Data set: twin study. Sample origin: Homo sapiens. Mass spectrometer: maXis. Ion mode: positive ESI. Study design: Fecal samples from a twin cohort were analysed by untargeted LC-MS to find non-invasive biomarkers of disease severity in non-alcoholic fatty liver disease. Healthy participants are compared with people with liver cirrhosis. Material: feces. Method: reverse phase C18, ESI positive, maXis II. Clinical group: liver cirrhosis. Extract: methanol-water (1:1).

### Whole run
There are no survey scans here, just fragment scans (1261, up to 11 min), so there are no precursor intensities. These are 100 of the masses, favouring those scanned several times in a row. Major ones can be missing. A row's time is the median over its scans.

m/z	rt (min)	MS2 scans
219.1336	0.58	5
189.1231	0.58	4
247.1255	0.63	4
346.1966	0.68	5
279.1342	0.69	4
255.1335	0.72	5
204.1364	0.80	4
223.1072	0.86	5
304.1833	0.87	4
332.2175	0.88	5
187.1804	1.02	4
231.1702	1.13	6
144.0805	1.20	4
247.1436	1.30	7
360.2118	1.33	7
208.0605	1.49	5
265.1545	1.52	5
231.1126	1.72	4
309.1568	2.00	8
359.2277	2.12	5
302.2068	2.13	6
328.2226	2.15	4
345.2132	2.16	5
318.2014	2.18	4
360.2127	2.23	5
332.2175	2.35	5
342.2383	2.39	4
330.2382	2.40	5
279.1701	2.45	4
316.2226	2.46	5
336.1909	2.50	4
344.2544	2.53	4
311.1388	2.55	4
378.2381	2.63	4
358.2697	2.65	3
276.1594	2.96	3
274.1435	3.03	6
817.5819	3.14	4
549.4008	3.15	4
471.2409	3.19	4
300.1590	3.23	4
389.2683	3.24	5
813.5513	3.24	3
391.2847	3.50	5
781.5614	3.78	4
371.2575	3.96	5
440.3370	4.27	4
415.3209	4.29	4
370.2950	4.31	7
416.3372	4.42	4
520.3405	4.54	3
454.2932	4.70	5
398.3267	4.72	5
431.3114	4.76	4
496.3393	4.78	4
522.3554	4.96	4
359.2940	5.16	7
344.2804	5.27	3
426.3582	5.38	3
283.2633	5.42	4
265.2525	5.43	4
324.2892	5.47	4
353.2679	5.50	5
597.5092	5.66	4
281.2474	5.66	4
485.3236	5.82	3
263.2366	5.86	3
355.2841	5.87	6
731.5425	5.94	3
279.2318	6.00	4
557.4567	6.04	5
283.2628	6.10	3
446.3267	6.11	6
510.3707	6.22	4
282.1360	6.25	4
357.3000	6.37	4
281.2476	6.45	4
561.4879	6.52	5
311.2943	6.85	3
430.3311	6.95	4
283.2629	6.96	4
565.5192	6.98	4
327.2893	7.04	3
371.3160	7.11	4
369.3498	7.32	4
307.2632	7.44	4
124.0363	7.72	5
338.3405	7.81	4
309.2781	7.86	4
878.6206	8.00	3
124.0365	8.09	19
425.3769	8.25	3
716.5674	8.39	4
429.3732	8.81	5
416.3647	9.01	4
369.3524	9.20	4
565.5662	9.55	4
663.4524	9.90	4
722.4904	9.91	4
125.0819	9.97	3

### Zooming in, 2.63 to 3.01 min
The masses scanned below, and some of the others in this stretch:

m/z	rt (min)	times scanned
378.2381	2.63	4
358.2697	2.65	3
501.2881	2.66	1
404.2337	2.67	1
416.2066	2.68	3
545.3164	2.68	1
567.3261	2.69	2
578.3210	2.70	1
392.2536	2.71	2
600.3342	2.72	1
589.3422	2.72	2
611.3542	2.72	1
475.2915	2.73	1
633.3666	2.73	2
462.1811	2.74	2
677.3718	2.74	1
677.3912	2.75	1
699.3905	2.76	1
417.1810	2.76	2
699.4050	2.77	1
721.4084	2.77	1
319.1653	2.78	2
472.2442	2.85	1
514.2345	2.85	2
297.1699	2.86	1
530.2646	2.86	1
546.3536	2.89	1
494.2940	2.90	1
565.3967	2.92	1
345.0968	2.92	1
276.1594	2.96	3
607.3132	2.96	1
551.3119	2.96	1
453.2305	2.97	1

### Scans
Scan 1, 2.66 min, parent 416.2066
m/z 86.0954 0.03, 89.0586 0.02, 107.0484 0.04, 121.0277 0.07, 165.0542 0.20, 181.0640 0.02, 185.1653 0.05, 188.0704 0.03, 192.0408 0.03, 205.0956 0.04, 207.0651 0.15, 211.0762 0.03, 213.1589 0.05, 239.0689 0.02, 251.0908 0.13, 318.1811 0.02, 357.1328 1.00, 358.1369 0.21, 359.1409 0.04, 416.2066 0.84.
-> Best ion formula, uncertain: C23H30NO6+. Estimated probability 0.55.
Annotated peaks: 121.0277 C7H5O2+; 165.0542 C9H9O3+; 207.0651 C11H11O4+; 251.0908 C13H15O5+; 357.1328 C20H21O6+; 416.2066 C23H30NO6+ (precursor)

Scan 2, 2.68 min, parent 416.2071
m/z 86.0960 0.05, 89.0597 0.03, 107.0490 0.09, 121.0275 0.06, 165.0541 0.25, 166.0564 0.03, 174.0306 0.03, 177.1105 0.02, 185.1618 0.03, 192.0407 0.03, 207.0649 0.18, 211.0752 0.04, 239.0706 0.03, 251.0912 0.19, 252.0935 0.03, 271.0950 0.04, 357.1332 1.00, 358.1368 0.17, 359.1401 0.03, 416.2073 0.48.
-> Best ion formula, uncertain: C23H30NO6+. Estimated probability 0.55.
Annotated peaks: 86.0960 C5H12N+; 107.0490 C7H7O+; 121.0275 C7H5O2+; 165.0541 C9H9O3+; 207.0649 C11H11O4+; 251.0912 C13H15O5+; 271.0950 C16H15O4+; 357.1332 C20H21O6+; 416.2073 C23H30NO6+ (precursor)

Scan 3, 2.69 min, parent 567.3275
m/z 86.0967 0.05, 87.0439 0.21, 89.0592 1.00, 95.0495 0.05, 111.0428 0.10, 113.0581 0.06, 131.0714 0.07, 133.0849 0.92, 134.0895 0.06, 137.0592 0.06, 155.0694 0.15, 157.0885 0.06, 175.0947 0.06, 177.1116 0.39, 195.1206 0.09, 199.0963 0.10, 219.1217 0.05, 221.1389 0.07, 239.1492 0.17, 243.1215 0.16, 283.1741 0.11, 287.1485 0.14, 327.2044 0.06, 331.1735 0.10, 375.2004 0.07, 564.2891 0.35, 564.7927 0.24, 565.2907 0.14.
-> Low-mass fragments fit 95.0495 C6H7O+, 89.0592 C4H9O2+, 87.0439 C4H7O2+, 86.0967 C5H12N+. Tentative formulas, best first: C29H47N2O9+, score 0.09. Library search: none.

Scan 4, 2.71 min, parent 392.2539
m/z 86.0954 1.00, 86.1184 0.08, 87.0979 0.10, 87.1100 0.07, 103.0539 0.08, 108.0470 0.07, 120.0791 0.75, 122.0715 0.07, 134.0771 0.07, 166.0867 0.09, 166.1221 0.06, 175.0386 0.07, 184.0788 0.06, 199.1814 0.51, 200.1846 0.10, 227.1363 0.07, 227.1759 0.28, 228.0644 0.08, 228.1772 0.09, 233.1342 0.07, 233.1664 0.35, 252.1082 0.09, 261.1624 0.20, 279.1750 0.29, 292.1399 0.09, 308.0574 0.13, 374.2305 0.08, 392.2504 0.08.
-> Best ion formula, uncertain: C21H34N3O4+. A better scan would help confirm this.

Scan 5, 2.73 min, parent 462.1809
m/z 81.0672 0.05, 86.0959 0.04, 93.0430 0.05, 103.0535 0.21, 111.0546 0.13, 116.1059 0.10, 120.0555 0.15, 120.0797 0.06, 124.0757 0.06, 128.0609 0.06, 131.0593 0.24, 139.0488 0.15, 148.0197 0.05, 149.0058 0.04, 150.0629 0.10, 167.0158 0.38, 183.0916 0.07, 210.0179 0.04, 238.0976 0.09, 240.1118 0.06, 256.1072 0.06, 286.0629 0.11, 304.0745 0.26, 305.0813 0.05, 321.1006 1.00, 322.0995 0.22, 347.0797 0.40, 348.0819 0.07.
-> C21H28N5O5S+; most likely C21H27N5O5S as [M+H]+. No structure assigned. Estimated probability 0.96. Class: Benzene and substituted derivatives.
Possible structures for C21H27N5O5S [M+H]+ (probability): 4-trans-Hydroxyglipizide, Cc1cnc(C(=O)NCCc2ccc(S(=O)(=O)NC(=O)NC3CCC(O)CC3)cc2)cn1: 48%; 3-cis-Hydroxyglipizide, Cc1cnc(C(=O)NCCc2ccc(S(=O)(=O)NC(=O)NC3CCCC(O)C3)cc2)cn1: 16%; other: 36%
Annotated peaks: 86.0959 C5H12N+; 103.0535 C8H7+; 111.0546 C5H7N2O+; 116.1059 C6H14NO+; 120.0555 C6H6N3+; 120.0797 C8H10N+; 124.0757 C7H10NO+; 131.0593 C8H7N2+; 167.0158 C8H7O2S+; 183.0916 C12H11N2+; 286.0629 C14H12N3O2S+; 304.0745 C14H14N3O3S+; 321.1006 C14H17N4O3S+; 322.0995 C18H16N3OS+; 347.0797 C15H15N4O4S+

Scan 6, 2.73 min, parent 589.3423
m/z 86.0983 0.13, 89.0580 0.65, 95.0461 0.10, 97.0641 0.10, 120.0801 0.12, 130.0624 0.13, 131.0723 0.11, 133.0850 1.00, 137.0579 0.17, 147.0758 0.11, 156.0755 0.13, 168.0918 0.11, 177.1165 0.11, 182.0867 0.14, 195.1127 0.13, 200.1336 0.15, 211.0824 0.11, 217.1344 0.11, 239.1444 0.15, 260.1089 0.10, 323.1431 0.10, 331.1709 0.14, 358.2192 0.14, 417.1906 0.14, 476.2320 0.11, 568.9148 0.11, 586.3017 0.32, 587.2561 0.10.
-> Low-mass fragments fit 156.0755 C6H10N3O2+, 147.0758 C5H11N2O3+, 120.0801 C8H10N+. No formula scored well. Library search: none.

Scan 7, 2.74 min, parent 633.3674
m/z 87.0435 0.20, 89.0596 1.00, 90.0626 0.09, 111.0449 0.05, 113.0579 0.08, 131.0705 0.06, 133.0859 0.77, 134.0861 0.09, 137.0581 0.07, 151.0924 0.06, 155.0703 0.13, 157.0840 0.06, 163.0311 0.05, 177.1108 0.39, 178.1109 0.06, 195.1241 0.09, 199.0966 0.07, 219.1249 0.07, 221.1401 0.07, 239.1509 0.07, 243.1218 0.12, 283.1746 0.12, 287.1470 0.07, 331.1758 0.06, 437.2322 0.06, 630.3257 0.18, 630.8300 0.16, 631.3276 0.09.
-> Low-mass fragments fit 155.0703 C8H11O3+, 133.0859 C6H13O3+, 131.0705 C6H11O3+, 89.0596 C4H9O2+, 87.0435 C4H7O2+. No formula scored well. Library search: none.

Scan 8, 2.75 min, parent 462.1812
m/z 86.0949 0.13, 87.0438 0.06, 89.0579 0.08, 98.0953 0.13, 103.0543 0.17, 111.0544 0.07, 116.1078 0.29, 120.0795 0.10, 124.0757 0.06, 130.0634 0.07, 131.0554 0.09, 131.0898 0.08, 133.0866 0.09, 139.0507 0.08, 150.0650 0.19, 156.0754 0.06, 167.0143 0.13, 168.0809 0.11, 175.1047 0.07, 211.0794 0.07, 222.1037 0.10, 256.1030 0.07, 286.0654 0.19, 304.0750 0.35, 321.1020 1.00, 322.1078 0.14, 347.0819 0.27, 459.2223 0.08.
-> C21H28N5O5S+; most likely C21H27N5O5S as [M+H]+. No structure assigned. Estimated probability 0.76.
Possible structures for C21H27N5O5S [M+H]+ (probability): 4-trans-Hydroxyglipizide, Cc1cnc(C(=O)NCCc2ccc(S(=O)(=O)NC(=O)NC3CCC(O)CC3)cc2)cn1: 23%; 3-cis-Hydroxyglipizide, Cc1cnc(C(=O)NCCc2ccc(S(=O)(=O)NC(=O)NC3CCCC(O)C3)cc2)cn1: 14%; Cc1cncc(C(=O)NCCc2ccc(S(=O)(=O)NC(=O)NC3CCC(O)CC3)cc2)n1 (in silico): 3%; other: 60%
Annotated peaks: 87.0438 C4H7O2+; 98.0953 C6H12N+; 103.0543 C8H7+; 111.0544 C5H7N2O+; 120.0795 C8H10N+; 124.0757 C7H10NO+; 139.0507 C6H7N2O2+; 150.0650 C7H8N3O+; 156.0754 C6H10N3O2+; 167.0143 C6H5N3OS+•; 168.0809 C12H10N+; 256.1030 C9H14N5O4+; 286.0654 C16H14O3S+•; 304.0750 C14H14N3O3S+

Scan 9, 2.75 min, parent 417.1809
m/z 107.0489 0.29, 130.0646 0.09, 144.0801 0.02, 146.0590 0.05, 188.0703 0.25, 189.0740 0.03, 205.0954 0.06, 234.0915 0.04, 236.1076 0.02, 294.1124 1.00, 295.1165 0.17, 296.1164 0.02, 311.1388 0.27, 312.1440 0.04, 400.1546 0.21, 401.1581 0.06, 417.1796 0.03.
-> C25H25N2O4+; most likely C25H24N2O4 as [M+H]+. No structure assigned. Estimated probability 0.94.
Annotated peaks: 107.0489 C7H7O+; 130.0646 C9H8N+; 146.0590 C9H8NO+; 188.0703 C11H10NO2+; 205.0954 C11H13N2O2+; 234.0915 C16H12NO+; 294.1124 C18H16NO3+; 311.1388 C18H19N2O3+; 400.1546 C25H22NO4+; 417.1796 C25H25N2O4+ (precursor)

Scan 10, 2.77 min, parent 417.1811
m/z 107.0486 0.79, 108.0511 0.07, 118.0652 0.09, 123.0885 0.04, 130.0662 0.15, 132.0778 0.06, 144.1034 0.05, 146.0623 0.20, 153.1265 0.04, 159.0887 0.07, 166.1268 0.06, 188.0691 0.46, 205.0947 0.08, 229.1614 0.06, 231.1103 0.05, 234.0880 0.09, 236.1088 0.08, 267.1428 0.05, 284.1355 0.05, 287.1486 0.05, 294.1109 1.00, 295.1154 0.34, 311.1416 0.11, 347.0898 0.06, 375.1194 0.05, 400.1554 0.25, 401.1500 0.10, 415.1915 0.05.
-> C25H25N2O4+; most likely C25H24N2O4 as [M+H]+. No structure assigned. Estimated probability 0.93.
Annotated peaks: 107.0486 C7H7O+; 118.0652 C8H8N+; 153.1265 C10H17O+; 188.0691 C11H10NO2+; 294.1109 C18H16NO3+; 311.1416 C23H19O+; 400.1554 C25H22NO4+; 401.1500 C24H21N2O4+

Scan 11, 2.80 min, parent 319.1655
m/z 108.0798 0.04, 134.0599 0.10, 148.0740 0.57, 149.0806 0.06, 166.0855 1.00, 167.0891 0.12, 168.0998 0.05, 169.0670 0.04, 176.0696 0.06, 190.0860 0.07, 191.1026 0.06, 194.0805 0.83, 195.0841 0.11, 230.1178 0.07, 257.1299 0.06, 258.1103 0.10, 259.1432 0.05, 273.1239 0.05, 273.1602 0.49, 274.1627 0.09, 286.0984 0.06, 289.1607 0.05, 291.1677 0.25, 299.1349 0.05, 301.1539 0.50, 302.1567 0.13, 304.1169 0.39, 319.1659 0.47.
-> C17H23N2O4+; most likely C17H22N2O4 as [M+H]+. No structure assigned. Estimated probability 0.92.
Annotated peaks: 108.0798 C7H10N+; 134.0599 C8H8NO+; 149.0806 C6H13O4+; 166.0855 C9H12NO2+; 176.0696 C10H10NO2+; 190.0860 C11H12NO2+; 191.1026 C7H15N2O4+; 194.0805 C10H12NO3+; 230.1178 C14H16NO2+; 258.1103 C15H16NO3+; 259.1432 C15H19N2O2+; 273.1239 C15H17N2O3+; 273.1602 C16H21N2O2+; 301.1539 C17H21N2O3+; 319.1659 C17H23N2O4+ (precursor)

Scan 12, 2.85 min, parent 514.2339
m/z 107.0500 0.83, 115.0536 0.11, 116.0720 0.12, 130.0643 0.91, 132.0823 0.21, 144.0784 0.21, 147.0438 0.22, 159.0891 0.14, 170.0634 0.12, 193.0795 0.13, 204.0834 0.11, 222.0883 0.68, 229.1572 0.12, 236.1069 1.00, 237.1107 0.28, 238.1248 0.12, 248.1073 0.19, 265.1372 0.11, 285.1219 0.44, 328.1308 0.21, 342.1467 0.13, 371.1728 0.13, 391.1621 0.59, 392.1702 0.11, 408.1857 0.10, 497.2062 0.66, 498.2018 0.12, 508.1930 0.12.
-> The ion is C30H32N3O5+. Estimated probability 0.94. Class: Carboxylic acids and derivatives.
Annotated peaks: 115.0536 C9H7+; 130.0643 C9H8N+; 147.0438 C9H7O2+; 222.0883 C12H14O4+•; 229.1572 C16H21O+; 236.1069 C16H14NO+; 248.1073 C17H14NO+; 285.1219 C16H17N2O3+; 328.1308 C22H18NO2+; 342.1467 C23H20NO2+; 371.1728 C24H23N2O2+; 391.1621 C23H23N2O4+; 392.1702 C23H24N2O4+•; 497.2062 C30H29N2O5+; 498.2018 C29H28N3O5+

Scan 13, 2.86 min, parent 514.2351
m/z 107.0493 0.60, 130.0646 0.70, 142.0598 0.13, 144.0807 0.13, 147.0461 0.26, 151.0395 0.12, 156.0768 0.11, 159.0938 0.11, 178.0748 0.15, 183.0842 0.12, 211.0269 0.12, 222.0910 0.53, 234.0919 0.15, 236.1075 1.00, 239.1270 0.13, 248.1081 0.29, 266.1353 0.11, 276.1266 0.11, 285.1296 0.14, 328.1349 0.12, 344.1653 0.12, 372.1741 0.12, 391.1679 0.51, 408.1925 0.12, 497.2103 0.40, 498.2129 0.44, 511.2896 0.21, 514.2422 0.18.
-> The ion is C30H32N3O5+. A better scan would help confirm this. Estimated probability 0.92.
Annotated peaks: 107.0493 C7H7O+; 130.0646 C9H8N+; 142.0598 C5H8N3O2+; 144.0807 C10H10N+; 151.0395 C8H7O3+; 156.0768 C6H10N3O2+; 222.0910 C15H12NO+; 234.0919 C16H12NO+; 236.1075 C16H14NO+; 239.1270 C13H19O4+; 285.1296 C12H19N3O5+•; 344.1653 C23H22NO2+; 372.1741 C28H22N+; 391.1679 C28H23O2+; 498.2129 C30H30N2O5+•

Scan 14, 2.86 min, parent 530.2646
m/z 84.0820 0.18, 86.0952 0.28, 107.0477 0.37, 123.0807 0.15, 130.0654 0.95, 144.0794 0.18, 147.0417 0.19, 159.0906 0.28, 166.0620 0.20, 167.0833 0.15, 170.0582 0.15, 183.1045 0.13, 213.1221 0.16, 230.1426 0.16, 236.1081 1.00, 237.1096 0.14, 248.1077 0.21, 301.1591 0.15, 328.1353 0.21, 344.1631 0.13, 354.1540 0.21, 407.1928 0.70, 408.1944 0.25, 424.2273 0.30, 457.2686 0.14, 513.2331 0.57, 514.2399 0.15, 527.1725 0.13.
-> Low-mass fragments fit 159.0906 C10H11N2+, 130.0654 C9H8N+, 123.0807 C8H11O+. No formula scored well. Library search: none.

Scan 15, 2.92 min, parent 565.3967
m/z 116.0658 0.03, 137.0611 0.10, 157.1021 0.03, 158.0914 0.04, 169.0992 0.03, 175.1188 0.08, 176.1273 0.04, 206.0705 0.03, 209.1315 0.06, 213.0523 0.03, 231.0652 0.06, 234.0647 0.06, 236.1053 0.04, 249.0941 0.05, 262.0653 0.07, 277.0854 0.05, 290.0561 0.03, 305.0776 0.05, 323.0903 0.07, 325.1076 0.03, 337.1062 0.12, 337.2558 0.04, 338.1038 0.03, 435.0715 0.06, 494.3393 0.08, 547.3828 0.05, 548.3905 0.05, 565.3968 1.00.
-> Low-mass fragments fit 158.0914 C6H12N3O2+. No formula scored well. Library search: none.

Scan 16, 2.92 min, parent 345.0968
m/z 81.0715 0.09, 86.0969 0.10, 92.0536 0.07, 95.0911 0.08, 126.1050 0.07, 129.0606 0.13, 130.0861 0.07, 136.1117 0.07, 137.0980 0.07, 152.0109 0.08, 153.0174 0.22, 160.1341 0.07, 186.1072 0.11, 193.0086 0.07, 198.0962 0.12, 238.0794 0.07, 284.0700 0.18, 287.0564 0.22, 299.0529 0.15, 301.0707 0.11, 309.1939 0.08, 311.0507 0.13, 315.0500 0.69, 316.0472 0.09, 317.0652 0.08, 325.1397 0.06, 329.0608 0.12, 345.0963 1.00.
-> Precursor loses C2H4 to 317.0652. Low-mass fragments fit 136.1117 C9H14N+, 130.0861 C6H12NO2+, 86.0969 C5H12N+. No formula scored well. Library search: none.

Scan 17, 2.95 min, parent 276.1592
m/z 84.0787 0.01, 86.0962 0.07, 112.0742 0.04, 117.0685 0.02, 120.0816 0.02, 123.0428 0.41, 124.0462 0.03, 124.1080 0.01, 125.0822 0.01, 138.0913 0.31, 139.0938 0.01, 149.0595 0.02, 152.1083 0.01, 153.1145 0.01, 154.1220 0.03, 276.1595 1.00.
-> C16H22NO3+; most likely C16H21NO3 as [M+H]+. No structure assigned. Estimated probability 0.93.
Possible structures for C16H21NO3 [M+H]+ (probability): O=C(C=CCCc1ccc(O)c(O)c1)N1CCCCC1 (in silico): 18%; other: 82%
Annotated peaks: 86.0962 C5H12N+; 123.0428 C7H7O2+; 138.0913 C8H12NO+; 154.1220 C9H16NO+; 276.1595 C16H22NO3+ (precursor)

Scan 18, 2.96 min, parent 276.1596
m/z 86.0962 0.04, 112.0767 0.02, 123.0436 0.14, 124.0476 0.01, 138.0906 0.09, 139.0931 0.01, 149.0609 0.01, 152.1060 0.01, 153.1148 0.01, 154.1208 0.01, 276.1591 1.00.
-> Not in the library, but it fragments like Piperanine (O=C(C=CCCc1ccc2c(c1)OCO2)N1CCCCC1) offset by -12.0000 = -C. 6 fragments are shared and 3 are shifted. Formula C16H21NO3, [M+H]+.
Annotated peaks: 86.0962 C5H12N+; 123.0436 C7H7O2+; 138.0906 C8H12NO+; 152.1060 C9H14NO+; 276.1591 C16H22NO3+ (precursor)

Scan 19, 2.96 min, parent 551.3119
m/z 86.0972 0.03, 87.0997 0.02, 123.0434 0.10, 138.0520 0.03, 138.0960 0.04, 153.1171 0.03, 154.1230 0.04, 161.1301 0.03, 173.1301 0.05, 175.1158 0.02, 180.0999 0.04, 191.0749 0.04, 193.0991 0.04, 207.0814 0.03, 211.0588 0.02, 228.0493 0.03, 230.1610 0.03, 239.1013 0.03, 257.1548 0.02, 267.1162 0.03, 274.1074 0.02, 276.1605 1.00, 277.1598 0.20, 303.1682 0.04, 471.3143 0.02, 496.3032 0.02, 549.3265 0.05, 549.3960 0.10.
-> Appears at about the same time as scan 17, and the two masses fit one molecule, C16H21NO3, as [M+H]+ there and [2M+H]+ here. So this ion is probably C32H43N2O6+.
Annotated peaks: 123.0434 C7H7O2+; 154.1230 C9H16NO+; 276.1605 C19H20N2+•

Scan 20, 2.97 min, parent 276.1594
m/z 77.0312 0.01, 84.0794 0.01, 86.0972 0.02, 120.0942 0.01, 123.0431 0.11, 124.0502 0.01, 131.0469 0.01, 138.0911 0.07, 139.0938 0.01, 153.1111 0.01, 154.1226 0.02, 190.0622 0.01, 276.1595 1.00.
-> C16H22NO3+; most likely C16H21NO3 as [M+H]+. No structure assigned. Estimated probability 0.97.
Possible structures for C16H21NO3 [M+H]+ (probability): O=C(C=CCCc1ccc(O)c(O)c1)N1CCCCC1 (in silico): 19%; other: 81%
Annotated peaks: 123.0431 C7H7O2+; 138.0911 C8H12NO+; 154.1226 C9H16NO+; 276.1595 C16H22NO3+ (precursor)

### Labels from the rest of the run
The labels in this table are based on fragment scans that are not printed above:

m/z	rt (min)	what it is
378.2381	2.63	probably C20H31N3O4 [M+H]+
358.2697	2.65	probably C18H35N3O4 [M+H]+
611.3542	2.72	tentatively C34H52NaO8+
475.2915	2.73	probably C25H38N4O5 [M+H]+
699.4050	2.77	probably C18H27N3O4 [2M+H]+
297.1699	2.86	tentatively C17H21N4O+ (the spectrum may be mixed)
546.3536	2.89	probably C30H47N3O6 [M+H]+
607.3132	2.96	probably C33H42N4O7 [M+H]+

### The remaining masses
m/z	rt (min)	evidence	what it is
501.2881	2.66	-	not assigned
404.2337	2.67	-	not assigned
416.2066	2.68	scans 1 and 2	tentatively C23H30NO6+
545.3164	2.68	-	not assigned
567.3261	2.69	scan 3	not assigned
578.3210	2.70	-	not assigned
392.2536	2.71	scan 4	tentatively C21H34N3O4+
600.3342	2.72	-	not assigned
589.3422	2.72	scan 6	not assigned
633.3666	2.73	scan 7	not assigned
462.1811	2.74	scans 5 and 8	probably C21H27N5O5S [M+H]+
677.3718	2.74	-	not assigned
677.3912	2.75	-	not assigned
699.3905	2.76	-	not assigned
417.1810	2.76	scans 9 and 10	probably C25H24N2O4 [M+H]+
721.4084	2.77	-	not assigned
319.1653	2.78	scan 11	probably C17H22N2O4 [M+H]+
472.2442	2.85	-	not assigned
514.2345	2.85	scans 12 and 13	C30H32N3O5+
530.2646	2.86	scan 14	not assigned
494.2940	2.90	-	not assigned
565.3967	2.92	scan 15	not assigned
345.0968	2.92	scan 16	not assigned
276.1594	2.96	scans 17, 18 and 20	probably C16H21NO3 [M+H]+
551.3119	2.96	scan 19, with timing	probably [2M+H]+ of the molecule that gives 276.1594 (C16H21NO3)
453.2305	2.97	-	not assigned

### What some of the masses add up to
- At 2.96 min, 2 masses probably come from one molecule, C16H21NO3: 276.1594 [M+H]+ and 551.3119 [2M+H]+.